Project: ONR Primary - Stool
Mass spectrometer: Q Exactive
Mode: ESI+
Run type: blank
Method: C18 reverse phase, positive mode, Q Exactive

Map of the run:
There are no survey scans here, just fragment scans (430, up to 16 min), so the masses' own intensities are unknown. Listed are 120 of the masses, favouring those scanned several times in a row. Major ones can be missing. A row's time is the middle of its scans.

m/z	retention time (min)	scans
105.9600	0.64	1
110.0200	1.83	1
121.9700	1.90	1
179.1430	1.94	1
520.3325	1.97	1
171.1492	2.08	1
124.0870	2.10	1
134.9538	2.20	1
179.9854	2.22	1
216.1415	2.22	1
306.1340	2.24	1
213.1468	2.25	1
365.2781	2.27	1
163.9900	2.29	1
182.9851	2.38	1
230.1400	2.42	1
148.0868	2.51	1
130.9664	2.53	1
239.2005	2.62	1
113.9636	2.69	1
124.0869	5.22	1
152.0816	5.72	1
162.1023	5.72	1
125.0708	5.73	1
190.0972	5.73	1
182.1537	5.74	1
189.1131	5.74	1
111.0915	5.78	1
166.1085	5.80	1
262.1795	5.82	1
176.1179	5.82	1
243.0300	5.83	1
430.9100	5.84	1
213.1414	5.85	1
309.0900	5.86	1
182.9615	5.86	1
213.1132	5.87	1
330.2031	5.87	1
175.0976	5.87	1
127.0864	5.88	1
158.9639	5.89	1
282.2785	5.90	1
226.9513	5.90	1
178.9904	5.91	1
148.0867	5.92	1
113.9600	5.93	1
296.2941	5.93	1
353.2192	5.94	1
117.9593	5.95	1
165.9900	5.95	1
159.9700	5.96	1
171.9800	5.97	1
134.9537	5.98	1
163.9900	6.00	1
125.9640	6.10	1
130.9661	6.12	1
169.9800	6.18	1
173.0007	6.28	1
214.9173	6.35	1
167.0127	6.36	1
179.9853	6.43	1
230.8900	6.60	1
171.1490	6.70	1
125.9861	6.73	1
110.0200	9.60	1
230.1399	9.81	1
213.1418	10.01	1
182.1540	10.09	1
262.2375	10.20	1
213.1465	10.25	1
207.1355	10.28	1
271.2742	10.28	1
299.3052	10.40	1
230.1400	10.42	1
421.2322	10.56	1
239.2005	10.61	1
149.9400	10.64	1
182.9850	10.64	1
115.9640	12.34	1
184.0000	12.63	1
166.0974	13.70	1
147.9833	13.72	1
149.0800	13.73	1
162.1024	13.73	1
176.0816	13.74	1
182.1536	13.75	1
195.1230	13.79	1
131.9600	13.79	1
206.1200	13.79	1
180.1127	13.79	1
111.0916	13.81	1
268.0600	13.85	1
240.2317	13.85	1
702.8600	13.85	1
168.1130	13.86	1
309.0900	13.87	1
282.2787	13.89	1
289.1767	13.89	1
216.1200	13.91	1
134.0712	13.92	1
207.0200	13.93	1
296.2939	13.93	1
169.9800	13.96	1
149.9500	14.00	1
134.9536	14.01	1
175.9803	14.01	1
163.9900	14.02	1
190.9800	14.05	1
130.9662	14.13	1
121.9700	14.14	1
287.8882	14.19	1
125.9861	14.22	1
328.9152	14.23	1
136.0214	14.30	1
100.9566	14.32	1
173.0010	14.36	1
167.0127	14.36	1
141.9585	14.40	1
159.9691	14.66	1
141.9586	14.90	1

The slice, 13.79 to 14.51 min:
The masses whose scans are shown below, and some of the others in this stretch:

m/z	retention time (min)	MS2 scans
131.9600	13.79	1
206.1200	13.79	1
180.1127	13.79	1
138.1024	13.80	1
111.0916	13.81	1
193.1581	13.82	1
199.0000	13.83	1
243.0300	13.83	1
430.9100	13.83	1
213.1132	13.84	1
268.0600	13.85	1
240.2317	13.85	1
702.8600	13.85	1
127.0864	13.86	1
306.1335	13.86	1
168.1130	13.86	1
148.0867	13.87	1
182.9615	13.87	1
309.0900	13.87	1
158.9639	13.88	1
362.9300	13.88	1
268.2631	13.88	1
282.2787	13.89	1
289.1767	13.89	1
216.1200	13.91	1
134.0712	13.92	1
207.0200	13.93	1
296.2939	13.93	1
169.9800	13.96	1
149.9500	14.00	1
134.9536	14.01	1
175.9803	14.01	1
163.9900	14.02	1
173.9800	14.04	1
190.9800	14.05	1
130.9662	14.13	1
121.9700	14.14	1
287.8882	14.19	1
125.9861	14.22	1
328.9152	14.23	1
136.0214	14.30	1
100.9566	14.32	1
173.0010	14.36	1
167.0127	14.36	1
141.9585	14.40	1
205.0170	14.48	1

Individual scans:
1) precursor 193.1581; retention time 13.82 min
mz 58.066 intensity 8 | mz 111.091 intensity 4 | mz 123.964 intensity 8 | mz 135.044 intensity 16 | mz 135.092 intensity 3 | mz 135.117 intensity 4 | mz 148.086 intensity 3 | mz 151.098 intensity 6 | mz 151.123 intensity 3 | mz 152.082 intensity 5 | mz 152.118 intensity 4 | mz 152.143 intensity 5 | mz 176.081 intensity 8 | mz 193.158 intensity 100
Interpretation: Best ion formula, uncertain: C13H21O+. This spectrum alone may not be enough to confirm it.

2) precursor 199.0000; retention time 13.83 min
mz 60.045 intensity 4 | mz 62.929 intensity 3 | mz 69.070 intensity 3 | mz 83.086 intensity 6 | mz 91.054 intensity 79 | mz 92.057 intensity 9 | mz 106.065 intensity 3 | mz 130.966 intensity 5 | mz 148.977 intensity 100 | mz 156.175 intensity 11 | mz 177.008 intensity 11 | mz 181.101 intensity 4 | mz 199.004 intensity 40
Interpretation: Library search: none. Formula: undetermined.

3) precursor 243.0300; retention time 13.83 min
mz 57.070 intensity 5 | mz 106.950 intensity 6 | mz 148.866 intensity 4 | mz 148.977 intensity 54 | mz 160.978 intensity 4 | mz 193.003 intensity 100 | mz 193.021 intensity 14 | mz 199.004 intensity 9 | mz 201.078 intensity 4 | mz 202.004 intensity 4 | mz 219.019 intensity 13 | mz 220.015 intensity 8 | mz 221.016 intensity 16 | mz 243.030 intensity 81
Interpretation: Likely metal adduct ion.

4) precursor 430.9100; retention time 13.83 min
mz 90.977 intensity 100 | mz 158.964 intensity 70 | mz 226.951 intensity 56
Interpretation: Likely salt cluster ion.

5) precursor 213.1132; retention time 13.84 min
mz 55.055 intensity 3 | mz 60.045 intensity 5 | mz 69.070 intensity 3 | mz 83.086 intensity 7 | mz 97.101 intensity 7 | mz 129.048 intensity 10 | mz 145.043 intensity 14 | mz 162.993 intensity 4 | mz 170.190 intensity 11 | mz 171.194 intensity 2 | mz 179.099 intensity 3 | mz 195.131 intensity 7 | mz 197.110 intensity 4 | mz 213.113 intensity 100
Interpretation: Best ion formula, uncertain: C12H13N4+. This ion alone may not settle the call.

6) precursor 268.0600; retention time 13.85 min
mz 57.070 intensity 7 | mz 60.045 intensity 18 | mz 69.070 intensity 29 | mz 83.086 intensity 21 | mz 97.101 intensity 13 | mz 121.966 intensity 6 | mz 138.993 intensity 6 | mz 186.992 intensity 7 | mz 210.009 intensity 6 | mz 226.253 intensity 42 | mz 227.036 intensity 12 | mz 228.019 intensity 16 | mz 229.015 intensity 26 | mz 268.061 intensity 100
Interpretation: Probably not a sample metabolite as such: iron adduct ion, FeC9H16N4O2+. A better scan would help confirm this.

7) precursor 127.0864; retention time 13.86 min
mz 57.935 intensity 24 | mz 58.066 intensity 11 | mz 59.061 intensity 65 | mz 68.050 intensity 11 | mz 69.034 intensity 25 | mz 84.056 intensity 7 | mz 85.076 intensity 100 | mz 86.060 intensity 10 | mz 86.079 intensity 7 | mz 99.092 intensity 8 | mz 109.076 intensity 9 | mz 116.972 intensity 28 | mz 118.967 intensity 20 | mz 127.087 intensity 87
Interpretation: Likely formula C6H10N2O ([M+H]+, ion C6H11N2O+).
Ranked candidates for C6H10N2O [M+H]+: 0.14 2,4-dimethyl-4,5-dihydro-1H-pyrimidin-6-one, CC1=NC(C)CC(=O)N1; 0.06 2-methyl-1,4,5,6-tetrahydro-1,3-diazepin-7-one, CC1=NCCCC(=O)N1; 0.80 not listed
Peak formulas, by exact mass: m/z 58.066 C3H8N+; m/z 59.061 C2H7N2+; m/z 68.050 C4H6N+; m/z 69.034 C4H5O+; m/z 85.076 C4H9N2+; m/z 86.060 C4H8NO+; m/z 99.092 C5H11N2+; m/z 109.076 C6H9N2+; m/z 127.087 C6H11N2O+ (precursor)

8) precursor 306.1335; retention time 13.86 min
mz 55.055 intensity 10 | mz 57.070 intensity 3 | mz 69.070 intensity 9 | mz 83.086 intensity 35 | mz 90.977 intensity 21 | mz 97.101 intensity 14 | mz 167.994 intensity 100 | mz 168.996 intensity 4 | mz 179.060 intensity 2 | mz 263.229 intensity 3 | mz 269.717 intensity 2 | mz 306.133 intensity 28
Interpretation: Best ion formula, uncertain: C17H24NS2+.
Peak formulas, by exact mass: m/z 55.055 C4H7+; m/z 69.070 C5H9+; m/z 83.086 C6H11+; m/z 97.101 C7H13+; m/z 167.994 C7H6NS2+; m/z 306.133 C17H24NS2+ (precursor)

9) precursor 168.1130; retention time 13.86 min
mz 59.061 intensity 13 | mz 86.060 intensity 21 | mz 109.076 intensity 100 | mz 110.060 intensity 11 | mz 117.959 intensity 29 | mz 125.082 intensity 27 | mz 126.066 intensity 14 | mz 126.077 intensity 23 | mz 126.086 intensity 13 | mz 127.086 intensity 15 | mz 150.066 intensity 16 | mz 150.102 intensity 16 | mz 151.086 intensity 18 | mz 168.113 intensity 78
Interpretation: Likely formula C8H13N3O ([M+H]+, ion C8H14N3O+).
Peak formulas, by exact mass: m/z 59.061 C2H7N2+; m/z 86.060 C4H8NO+; m/z 109.076 C6H9N2+; m/z 110.060 C6H8NO+; m/z 126.066 C5H8N3O+; m/z 127.086 C6H11N2O+; m/z 150.102 C8H12N3+; m/z 151.086 C8H11N2O+; m/z 168.113 C8H14N3O+ (precursor)

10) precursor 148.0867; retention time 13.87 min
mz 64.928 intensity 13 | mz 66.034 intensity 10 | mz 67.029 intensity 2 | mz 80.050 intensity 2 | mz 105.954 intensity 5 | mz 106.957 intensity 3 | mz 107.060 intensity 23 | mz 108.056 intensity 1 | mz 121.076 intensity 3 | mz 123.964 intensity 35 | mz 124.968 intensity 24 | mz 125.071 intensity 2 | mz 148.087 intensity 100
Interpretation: The ion is C8H10N3+.

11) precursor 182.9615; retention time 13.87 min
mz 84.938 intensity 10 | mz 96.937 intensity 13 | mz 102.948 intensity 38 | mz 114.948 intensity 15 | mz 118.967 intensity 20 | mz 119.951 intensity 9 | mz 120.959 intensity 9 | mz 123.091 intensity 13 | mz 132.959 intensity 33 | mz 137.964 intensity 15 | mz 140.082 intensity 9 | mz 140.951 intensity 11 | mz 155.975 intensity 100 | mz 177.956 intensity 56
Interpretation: Likely inorganic or metal-containing ion.

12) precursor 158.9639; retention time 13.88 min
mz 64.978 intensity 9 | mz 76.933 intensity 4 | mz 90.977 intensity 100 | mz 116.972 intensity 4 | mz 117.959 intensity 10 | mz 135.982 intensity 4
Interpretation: Likely salt cluster ion.

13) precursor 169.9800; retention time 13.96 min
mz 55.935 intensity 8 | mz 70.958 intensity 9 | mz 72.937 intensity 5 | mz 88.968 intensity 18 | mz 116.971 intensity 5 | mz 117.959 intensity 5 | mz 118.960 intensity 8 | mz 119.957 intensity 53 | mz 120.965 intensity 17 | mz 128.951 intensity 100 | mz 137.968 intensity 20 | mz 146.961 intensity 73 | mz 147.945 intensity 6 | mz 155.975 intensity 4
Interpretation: Likely inorganic or metal-containing ion.

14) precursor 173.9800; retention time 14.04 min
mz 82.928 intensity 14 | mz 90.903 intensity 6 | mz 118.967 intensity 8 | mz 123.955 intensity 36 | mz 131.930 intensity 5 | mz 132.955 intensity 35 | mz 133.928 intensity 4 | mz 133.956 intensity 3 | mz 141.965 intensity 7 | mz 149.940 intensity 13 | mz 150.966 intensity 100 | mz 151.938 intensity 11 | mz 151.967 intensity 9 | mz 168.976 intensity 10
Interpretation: Likely inorganic or metal-containing ion.

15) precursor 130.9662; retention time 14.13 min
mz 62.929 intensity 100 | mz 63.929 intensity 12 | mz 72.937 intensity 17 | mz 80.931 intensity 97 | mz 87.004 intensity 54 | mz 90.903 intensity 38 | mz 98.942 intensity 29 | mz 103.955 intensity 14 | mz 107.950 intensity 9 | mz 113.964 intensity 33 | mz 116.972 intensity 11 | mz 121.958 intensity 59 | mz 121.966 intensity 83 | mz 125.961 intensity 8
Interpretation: Likely inorganic or metal-containing ion.

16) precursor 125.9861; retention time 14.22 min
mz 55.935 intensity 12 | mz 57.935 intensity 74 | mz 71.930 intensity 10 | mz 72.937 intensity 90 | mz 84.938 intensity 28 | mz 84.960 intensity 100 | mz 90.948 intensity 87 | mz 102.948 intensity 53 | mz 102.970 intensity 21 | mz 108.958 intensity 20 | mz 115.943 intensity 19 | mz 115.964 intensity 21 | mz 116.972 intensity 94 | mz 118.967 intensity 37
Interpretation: Likely inorganic or metal-containing ion.

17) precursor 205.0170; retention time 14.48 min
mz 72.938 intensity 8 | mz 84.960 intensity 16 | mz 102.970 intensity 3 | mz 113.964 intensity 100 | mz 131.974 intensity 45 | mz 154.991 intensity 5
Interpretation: Likely inorganic or metal-containing ion.

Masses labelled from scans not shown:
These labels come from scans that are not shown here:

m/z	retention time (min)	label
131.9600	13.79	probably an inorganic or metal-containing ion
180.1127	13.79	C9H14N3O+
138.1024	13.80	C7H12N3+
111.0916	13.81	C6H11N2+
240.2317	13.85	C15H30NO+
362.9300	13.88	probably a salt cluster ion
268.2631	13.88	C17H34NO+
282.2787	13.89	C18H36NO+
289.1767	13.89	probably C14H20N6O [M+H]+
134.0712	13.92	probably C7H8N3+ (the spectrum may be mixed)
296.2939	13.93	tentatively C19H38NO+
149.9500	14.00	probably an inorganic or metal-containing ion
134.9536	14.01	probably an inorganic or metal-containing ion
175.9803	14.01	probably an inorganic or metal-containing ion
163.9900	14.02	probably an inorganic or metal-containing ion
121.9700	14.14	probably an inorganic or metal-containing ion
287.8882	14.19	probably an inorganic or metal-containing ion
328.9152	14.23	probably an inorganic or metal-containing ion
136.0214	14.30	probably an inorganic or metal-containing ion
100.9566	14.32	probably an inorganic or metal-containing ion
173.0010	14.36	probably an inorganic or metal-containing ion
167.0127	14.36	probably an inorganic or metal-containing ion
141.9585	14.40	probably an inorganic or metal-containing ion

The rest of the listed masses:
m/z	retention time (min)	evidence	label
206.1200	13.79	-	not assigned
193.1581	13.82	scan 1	tentatively C13H21O+
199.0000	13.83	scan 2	not assigned
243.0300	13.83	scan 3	probably a metal adduct ion
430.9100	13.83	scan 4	probably a salt cluster ion
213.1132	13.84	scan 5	tentatively C12H13N4+
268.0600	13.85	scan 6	probably an iron adduct ion
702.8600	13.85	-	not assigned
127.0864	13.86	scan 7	probably C6H10N2O [M+H]+
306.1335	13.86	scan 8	tentatively C17H24NS2+
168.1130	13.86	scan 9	probably C8H13N3O [M+H]+
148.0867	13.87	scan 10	probably C8H10N3+
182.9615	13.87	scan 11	probably an inorganic or metal-containing ion
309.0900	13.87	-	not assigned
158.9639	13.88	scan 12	probably a salt cluster ion
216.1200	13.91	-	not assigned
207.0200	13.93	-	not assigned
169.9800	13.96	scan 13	probably an inorganic or metal-containing ion
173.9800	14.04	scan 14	probably an inorganic or metal-containing ion
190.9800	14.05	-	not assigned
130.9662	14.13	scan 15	probably an inorganic or metal-containing ion
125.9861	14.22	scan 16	probably an inorganic or metal-containing ion
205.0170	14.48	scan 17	probably an inorganic or metal-containing ion